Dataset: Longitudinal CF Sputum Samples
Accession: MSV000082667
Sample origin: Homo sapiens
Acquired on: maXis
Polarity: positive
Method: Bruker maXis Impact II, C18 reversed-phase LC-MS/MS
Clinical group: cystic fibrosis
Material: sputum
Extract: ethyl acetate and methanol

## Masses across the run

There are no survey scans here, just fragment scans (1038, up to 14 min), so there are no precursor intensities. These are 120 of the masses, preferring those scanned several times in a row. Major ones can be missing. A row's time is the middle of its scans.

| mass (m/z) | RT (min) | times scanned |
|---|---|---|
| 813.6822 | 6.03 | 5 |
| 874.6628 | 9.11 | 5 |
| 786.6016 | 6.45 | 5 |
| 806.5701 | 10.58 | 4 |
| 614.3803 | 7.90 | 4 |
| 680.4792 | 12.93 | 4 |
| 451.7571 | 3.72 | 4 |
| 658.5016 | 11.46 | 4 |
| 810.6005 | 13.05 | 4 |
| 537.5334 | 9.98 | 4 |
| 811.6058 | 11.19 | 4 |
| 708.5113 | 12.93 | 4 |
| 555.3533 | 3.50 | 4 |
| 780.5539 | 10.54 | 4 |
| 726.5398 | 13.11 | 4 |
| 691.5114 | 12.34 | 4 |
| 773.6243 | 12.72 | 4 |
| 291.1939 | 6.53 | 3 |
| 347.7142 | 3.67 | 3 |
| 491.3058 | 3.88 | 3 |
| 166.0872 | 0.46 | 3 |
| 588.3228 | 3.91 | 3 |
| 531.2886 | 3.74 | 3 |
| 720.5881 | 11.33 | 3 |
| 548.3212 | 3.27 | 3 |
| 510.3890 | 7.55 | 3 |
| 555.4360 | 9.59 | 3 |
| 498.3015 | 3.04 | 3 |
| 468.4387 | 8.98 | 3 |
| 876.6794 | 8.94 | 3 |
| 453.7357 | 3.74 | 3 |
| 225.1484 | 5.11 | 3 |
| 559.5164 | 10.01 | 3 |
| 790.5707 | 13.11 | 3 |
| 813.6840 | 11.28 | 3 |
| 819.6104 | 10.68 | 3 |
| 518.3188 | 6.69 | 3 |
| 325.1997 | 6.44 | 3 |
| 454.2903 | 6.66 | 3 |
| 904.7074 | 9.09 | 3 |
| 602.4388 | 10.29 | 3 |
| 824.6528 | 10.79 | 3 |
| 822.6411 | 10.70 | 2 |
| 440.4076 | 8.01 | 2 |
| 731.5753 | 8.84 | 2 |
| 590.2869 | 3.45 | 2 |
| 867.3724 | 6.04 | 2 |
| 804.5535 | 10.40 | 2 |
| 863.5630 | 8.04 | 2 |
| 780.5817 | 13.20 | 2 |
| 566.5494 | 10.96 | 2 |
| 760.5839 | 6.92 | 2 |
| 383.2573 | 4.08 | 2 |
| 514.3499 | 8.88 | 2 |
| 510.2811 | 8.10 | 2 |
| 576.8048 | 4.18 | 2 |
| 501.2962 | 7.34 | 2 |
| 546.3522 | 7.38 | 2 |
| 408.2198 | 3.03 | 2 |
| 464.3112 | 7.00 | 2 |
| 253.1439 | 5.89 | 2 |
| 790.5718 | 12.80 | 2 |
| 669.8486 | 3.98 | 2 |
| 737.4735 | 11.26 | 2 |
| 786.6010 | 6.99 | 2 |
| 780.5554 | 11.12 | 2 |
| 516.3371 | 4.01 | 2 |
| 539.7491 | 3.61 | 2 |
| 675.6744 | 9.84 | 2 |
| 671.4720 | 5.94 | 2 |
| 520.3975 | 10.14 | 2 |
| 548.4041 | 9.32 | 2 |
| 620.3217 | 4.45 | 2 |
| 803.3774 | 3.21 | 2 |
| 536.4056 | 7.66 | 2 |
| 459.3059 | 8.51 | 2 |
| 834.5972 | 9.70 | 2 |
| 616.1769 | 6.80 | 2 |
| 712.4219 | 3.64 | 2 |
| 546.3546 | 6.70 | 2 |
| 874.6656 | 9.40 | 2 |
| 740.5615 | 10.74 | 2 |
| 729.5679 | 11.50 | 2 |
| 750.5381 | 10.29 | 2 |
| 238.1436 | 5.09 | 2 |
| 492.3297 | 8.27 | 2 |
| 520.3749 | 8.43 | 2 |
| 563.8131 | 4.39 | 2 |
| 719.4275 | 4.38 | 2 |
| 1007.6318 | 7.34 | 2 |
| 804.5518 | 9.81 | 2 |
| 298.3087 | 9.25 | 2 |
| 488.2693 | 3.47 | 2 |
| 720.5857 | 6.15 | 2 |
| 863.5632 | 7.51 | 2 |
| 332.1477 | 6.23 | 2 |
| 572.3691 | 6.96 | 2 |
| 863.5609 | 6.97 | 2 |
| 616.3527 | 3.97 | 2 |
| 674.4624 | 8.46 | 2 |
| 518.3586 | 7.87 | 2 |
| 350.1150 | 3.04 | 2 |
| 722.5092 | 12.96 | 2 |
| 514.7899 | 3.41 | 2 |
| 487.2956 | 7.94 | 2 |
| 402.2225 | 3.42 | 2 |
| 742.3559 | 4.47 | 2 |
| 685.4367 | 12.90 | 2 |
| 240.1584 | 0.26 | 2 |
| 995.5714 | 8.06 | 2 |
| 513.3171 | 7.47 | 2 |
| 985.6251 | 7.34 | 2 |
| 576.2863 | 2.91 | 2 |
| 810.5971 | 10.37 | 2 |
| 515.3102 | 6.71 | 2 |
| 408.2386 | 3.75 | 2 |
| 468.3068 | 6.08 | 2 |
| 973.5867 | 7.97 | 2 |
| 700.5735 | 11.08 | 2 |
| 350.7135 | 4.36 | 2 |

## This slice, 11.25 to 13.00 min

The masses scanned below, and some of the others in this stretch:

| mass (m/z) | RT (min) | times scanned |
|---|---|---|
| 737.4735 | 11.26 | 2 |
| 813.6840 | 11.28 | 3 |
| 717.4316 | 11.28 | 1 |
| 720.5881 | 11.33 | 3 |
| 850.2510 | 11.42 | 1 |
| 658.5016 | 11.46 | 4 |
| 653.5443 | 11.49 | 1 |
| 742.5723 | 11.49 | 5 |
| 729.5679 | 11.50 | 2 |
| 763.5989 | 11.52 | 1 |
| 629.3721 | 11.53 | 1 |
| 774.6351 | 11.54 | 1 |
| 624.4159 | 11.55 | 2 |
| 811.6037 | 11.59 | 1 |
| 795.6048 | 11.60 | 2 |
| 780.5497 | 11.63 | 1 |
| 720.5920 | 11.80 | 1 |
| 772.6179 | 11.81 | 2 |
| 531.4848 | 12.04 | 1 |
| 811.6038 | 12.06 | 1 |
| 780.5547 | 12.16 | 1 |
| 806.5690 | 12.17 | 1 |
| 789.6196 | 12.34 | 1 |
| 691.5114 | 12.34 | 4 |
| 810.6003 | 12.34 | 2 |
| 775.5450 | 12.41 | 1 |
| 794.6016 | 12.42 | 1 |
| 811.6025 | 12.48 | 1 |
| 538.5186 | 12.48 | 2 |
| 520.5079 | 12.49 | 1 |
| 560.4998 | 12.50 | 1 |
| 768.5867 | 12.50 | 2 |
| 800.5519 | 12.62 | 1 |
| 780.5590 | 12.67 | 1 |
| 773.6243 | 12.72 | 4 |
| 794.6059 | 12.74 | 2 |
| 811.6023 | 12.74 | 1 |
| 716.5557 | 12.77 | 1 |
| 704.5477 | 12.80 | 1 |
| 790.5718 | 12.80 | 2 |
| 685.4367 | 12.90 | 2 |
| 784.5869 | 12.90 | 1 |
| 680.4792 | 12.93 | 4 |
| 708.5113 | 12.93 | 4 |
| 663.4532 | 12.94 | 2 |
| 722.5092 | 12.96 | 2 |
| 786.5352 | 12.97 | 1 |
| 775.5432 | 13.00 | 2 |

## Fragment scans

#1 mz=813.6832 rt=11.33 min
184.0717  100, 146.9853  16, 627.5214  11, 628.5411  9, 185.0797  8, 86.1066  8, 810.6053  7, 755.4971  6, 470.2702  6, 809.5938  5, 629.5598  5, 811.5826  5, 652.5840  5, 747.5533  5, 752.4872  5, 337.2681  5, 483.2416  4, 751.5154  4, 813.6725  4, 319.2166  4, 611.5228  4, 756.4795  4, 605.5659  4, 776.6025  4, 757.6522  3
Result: C47H94N2O6P+; most likely C47H93N2O6P as [M+H]+. No structure assigned. Likely class: Sphingolipids.
Annotated peaks: 813.6725 = C47H94N2O6P+ precursor; 629.5598 = C38H78O4P+; 628.5411 = C37H75NO4P+; 627.5214 = C36H72N2O4P+; 184.0717 = C5H15NO4P+

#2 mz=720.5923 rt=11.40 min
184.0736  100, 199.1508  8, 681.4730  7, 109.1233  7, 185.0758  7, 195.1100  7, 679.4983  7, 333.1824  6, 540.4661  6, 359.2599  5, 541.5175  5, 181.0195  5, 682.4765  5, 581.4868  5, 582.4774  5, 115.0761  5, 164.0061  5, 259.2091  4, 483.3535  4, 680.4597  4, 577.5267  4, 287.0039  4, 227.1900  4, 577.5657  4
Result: Likely the lipid PC O-32:0 (C40H82NO7P, [M+H]+). This scan alone may not settle the call.
Annotated peaks: 581.4868 = C32H70O6P+; 541.5175 = C34H69O4+; 184.0736 = C5H15NO4P+; 115.0761 = C6H11O2+

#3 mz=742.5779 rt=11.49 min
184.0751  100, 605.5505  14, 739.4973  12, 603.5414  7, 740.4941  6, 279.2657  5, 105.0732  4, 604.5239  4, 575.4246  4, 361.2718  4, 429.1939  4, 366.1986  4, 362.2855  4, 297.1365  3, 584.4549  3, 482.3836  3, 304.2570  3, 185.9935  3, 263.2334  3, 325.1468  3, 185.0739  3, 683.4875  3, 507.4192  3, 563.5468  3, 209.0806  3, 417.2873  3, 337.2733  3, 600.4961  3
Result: Ion formula probably C42H81NO7P+. This scan alone may not settle the call.
Annotated peaks: 605.5505 = C39H73O4+; 279.2657 = C19H35O+; 184.0751 = C12H10NO+

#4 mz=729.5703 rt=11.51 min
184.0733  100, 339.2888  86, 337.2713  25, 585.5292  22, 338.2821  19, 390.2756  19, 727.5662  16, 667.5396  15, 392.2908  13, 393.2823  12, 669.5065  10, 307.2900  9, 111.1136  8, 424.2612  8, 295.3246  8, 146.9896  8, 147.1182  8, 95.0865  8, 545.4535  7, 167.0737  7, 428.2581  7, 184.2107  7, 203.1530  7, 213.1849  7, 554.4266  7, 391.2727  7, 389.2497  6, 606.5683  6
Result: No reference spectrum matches. Formula: undetermined. Low-mass fragments fit 95.0865 C7H11+.

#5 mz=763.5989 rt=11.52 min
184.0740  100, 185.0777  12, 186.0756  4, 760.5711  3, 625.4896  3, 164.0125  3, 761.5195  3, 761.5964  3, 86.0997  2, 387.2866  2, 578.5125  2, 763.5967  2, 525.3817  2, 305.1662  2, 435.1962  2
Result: Ion formula probably C41H84N2O8P+.

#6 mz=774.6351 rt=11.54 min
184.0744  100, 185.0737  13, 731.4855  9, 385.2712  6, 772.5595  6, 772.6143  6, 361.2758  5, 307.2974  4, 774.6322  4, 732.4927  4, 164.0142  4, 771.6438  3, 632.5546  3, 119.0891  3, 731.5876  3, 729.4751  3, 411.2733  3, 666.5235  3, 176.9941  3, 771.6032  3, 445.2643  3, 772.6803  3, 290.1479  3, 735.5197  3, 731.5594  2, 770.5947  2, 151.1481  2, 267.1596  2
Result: Lipid: PC O-36:1 (C44H88NO7P, [M+H]+).
Annotated peaks: 774.6322 = C44H89NO7P+ precursor; 307.2974 = C21H39O+

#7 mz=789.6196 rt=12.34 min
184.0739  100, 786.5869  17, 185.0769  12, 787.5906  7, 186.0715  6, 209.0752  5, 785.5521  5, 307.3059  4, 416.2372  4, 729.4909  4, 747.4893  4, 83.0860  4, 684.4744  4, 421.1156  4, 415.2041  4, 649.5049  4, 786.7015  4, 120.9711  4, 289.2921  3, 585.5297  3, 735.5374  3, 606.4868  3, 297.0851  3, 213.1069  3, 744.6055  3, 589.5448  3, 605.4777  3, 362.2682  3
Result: Tentatively the lipid PC 36:1 (C44H86NO8P, [M+H]+). What was isolated is the M+1 isotope of that ion.

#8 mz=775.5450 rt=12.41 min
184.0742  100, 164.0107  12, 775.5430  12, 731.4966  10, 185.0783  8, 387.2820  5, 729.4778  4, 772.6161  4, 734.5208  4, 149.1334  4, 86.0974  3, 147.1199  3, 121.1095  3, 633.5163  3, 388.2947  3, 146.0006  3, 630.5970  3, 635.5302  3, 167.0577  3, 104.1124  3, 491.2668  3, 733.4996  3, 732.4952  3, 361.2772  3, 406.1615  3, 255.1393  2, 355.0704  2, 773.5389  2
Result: Ion formula probably C45H77NO7P+. What was isolated is the M+1 isotope of that ion.

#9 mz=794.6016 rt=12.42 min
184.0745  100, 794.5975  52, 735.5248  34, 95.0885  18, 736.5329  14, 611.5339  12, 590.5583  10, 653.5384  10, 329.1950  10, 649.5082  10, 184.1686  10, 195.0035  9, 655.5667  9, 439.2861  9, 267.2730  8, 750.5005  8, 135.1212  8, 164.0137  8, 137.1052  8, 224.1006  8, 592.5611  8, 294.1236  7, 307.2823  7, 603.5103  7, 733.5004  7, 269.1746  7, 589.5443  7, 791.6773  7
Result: C46H85NO7P+; most likely C46H84NO7P as [M+H]+. No structure assigned.
Annotated peaks: 794.5975 = C46H85NO7P+ precursor; 735.5248 = C43H76O7P+ (loss of C3H9N); 655.5667 = C43H75O4+; 603.5103 = C35H72O5P+; 590.5583 = C35H77NO3P+; 294.1236 = C15H21NO3P+; 269.1746 = C15H25O4+; 195.0035 = C5H8O6P+; 184.1686 = C11H22NO+

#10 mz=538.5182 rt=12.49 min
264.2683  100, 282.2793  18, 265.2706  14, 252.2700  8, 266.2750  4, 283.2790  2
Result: ceramide; Cer 18:1;O2/16:0; C34H67NO3; [M+H]+. Double-bond positions are not determined.
Annotated peaks: 282.2793 = C18H36NO+; 264.2683 = C18H34N+; 252.2700 = C17H34N+

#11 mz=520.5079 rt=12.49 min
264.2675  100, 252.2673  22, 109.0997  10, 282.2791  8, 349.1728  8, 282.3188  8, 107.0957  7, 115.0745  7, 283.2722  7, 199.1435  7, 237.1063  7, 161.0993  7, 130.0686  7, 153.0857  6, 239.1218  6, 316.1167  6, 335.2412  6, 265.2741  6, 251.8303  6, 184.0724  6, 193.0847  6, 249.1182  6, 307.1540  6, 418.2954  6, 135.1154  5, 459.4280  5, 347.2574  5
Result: Cer 18:1;O2/16:0, C34H67NO3, [M+H-H2O]+; ceramide by its class-specific fragments.
Annotated peaks: 282.2791 = C18H36NO+; 264.2675 = C18H34N+; 252.2673 = C17H34N+; 135.1154 = C10H15+; 115.0745 = C6H11O2+; 109.0997 = C8H13+

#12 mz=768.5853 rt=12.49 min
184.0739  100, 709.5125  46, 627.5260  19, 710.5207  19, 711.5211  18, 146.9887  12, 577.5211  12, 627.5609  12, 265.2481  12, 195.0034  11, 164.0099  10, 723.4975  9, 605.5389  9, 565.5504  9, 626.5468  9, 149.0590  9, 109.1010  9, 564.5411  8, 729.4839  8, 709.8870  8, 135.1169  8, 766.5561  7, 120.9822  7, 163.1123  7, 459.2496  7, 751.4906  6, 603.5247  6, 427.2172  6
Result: Ion formula probably C44H83NO7P+.
Annotated peaks: 709.5125 = C41H74O7P+ (loss of C3H9N); 626.5468 = C41H72NO3+; 577.5211 = C37H69O4+; 565.5504 = C37H73O3+; 459.2496 = C23H40O7P+; 195.0034 = C5H8O6P+; 164.0099 = C4H7NO4P+; 163.1123 = C11H15O+; 149.0590 = C9H9O2+; 135.1169 = C10H15+; 109.1010 = C8H13+

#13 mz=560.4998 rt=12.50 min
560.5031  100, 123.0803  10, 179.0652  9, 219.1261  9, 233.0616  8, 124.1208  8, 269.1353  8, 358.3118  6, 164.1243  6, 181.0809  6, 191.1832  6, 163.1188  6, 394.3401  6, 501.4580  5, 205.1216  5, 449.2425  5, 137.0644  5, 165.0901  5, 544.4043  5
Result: Appears at about the same time as scan 10, and together they fit one molecule, C34H67NO3, as [M+H]+ there and [M+Na]+ here. The ion is then C34H67NNaO3+.

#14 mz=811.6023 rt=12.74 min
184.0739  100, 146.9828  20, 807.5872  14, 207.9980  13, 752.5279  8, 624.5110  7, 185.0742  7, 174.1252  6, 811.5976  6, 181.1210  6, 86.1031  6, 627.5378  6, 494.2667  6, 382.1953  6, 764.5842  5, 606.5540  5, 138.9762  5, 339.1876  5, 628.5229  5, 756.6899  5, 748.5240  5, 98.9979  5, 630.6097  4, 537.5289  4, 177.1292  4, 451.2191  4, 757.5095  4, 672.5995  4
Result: Tentatively the lipid PC 38:4 (C46H84NO8P, [M+H]+). What was isolated is the M+1 isotope of that ion.

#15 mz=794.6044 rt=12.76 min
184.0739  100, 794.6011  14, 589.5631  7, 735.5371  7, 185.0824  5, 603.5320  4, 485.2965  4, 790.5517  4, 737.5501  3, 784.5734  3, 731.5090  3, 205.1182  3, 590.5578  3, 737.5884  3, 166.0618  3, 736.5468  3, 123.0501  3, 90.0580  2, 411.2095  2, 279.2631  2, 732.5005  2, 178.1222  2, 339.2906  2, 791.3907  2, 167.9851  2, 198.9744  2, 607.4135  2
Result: Likely the lipid PC O-38:5 (C46H84NO7P, [M+H]+).
Annotated peaks: 794.6011 = C46H85NO7P+ precursor; 589.5631 = C36H78O3P+

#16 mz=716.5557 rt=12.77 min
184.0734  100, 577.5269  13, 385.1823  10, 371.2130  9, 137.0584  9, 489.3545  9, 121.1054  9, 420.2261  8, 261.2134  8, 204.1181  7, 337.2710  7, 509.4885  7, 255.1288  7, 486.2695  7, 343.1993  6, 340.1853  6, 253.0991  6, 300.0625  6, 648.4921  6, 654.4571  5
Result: Lipid: PC O-32:2 (C40H78NO7P, [M+H]+). Only the total of carbons and double bonds is known.
Annotated peaks: 648.4921 = C35H71NO7P+ (loss of C5H8); 577.5269 = C34H74O4P+; 509.4885 = C33H65O3+; 340.1853 = C14H31NO6P+; 337.2710 = C21H37O3+; 184.0734 = C5H15NO4P+; 137.0584 = C8H9O2+

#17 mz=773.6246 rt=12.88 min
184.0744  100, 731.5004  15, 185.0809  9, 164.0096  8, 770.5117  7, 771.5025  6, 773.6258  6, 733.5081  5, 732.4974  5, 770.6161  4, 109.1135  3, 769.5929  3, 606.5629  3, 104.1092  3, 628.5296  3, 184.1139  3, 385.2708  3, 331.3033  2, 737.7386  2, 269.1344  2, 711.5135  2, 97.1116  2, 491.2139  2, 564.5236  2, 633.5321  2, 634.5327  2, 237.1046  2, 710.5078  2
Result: Ion formula probably C44H87NO7P+. What was isolated is the M+1 isotope of that ion.

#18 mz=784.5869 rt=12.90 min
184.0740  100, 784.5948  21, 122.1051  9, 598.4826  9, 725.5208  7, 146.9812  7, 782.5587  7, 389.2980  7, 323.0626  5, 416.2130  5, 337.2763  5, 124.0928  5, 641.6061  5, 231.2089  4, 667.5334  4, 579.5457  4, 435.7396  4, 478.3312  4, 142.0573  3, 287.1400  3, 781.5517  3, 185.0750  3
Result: C44H83NO8P+; most likely C44H82NO8P as [M+H]+. No structure assigned.
Annotated peaks: 641.6061 = C40H81O5+; 598.4826 = C31H69NO7P+; 231.2089 = C17H27+

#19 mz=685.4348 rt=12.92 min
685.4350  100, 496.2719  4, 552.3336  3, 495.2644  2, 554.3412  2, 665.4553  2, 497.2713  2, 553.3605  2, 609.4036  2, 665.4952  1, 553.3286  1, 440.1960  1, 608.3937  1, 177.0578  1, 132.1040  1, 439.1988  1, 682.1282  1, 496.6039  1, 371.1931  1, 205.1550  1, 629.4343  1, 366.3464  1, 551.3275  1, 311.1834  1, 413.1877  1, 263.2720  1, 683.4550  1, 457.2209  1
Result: Ion formula probably C42H63NaO4P+. Another ion of the same compound would help confirm this.

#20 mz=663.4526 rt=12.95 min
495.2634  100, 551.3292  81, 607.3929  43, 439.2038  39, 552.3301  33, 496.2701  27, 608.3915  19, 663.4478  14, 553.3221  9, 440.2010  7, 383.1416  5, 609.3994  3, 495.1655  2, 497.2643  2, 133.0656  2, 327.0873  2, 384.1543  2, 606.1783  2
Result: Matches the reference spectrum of Tris(2,4-di-tert-butylphenyl)phosphate. Formula C42H63O4P, ion [M+H]+, structure CC(C)(C)c1ccc(OP(=O)(Oc2ccc(C(C)(C)C)cc2C(C)(C)C)Oc2ccc(C(C)(C)C)cc2C(C)(C)C)c(C(C)(C)C)c1.
Annotated peaks: 663.4478 = C42H64O4P+ precursor; 607.3929 = C38H56O4P+ (loss of C4H8); 551.3292 = C34H48O4P+; 495.2634 = C30H40O4P+; 439.2038 = C26H32O4P+; 383.1416 = C22H24O4P+

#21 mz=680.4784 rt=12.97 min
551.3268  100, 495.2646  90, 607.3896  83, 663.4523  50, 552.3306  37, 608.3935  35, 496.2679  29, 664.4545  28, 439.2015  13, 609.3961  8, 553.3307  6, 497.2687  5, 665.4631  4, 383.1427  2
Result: Comes out with scan 20, and together they fit one molecule, C42H63O4P, as [M+H]+ there and [M+NH4]+ here. Tentatively Tris(2,4-di-tert-butylphenyl)phosphate, CC(C)(C)c1ccc(OP(=O)(Oc2ccc(C(C)(C)C)cc2C(C)(C)C)Oc2ccc(C(C)(C)C)cc2C(C)(C)C)c(C(C)(C)C)c1 (C42H63O4P, [M+NH4]+).
Structure candidates for C42H63O4P [M+NH4]+, most likely first: Tris(2,4-di-tert-butylphenyl)phosphate, CC(C)(C)c1ccc(OP(=O)(Oc2ccc(C(C)(C)C)cc2C(C)(C)C)Oc2ccc(C(C)(C)C)cc2C(C)(C)C)c(C(C)(C)C)c1 63%; something else 37%
Annotated peaks: 663.4523 = C42H64O4P+ (loss of NH3); 607.3896 = C38H56O4P+ (loss of C4H11N); 551.3268 = C34H48O4P+; 495.2646 = C30H40O4P+; 439.2015 = C26H32O4P+

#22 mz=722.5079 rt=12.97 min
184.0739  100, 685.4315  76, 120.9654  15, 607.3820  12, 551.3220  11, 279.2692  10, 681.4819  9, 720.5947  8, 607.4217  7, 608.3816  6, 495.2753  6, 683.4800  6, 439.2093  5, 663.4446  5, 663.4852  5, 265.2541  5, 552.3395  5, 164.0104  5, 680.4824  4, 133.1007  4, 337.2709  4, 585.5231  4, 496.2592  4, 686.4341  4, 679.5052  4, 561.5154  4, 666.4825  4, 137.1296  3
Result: Ion formula probably C41H73NO7P+. Some main peaks are unassigned, so the spectrum may be mixed.

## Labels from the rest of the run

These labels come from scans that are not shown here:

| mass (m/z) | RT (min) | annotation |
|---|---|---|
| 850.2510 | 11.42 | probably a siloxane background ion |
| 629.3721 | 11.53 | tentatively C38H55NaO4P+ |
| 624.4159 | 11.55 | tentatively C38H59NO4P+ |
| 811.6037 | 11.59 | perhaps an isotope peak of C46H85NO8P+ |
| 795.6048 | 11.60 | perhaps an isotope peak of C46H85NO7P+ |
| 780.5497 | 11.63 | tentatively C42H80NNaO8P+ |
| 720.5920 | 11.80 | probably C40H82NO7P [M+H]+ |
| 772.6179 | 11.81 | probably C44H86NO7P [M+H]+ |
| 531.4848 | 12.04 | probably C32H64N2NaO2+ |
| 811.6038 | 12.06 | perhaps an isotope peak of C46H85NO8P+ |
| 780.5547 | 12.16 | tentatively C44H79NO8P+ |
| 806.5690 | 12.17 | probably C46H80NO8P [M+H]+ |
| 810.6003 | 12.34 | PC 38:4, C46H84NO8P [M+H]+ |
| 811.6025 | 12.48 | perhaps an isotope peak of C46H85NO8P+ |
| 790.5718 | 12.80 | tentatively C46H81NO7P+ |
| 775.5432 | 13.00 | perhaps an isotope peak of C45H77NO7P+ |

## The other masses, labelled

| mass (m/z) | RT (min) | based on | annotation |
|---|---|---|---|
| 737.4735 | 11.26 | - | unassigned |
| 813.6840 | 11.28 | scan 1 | probably C47H93N2O6P [M+H]+ |
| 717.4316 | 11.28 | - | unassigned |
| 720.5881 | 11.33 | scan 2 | likely PC O-32:0, C40H82NO7P [M+H]+ |
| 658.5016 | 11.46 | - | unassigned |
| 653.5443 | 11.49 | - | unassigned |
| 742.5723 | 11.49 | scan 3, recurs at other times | tentatively C42H81NO7P+ (perhaps background, or a peak's tail) |
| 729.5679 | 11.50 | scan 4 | unassigned |
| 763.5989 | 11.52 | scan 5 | tentatively C41H84N2O8P+ |
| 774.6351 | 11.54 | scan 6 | PC O-36:1, C44H88NO7P [M+H]+ |
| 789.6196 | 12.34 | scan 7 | perhaps an isotope peak of C44H87NO8P+ |
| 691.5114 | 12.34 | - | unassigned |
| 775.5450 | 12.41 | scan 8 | perhaps an isotope peak of C45H77NO7P+ |
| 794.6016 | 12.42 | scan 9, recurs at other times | probably C46H84NO7P [M+H]+ (perhaps background, or a peak's tail) |
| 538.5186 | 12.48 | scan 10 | Cer 18:1;O2/16:0, C34H67NO3 [M+H]+ |
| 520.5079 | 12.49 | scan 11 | Cer 18:1;O2/16:0, C34H67NO3 [M+H-H2O]+ |
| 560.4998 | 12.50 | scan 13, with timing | probably [M+Na]+ of the molecule that gives 538.5186 (Cer 18:1;O2/16:0) |
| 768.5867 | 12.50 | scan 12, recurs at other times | tentatively C44H83NO7P+ (perhaps background, or a peak's tail) |
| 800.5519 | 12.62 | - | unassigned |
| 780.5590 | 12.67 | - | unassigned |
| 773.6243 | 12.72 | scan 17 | perhaps an isotope peak of C44H87NO7P+ |
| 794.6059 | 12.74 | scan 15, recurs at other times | likely PC O-38:5, C46H84NO7P [M+H]+ (perhaps background, or a peak's tail) |
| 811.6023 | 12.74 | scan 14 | perhaps an isotope peak of C46H85NO8P+ |
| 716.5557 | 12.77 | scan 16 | PC O-32:2, C40H78NO7P [M+H]+ |
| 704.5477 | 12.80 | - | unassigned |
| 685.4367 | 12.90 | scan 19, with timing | probably [M+Na]+ of the molecule that gives 663.4532 (putatively Tris(2,4-di-tert-butylphenyl)phosphate), usually a lab contaminant |
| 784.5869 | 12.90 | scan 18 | probably C44H82NO8P [M+H]+ |
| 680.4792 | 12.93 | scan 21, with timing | probably [M+NH4]+ of the molecule that gives 663.4532 (putatively Tris(2,4-di-tert-butylphenyl)phosphate), usually a lab contaminant |
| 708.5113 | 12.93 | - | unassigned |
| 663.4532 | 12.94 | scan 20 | putatively Tris(2,4-di-tert-butylphenyl)phosphate, C42H63O4P [M+H]+, usually a lab contaminant |
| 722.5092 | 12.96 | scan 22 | tentatively C41H73NO7P+ (the spectrum may be mixed) |
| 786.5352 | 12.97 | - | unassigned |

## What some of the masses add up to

- At 12.48 min, 2 masses probably come from one molecule, Cer 18:1;O2/16:0 (C34H67NO3): 538.5186 [M+H]+ and 560.4998 [M+Na]+.
- At 12.94 min, 3 masses probably come from one molecule, putatively Tris(2,4-di-tert-butylphenyl)phosphate (C42H63O4P), usually a lab contaminant: 663.4532 [M+H]+, 685.4367 [M+Na]+ and 680.4792 [M+NH4]+.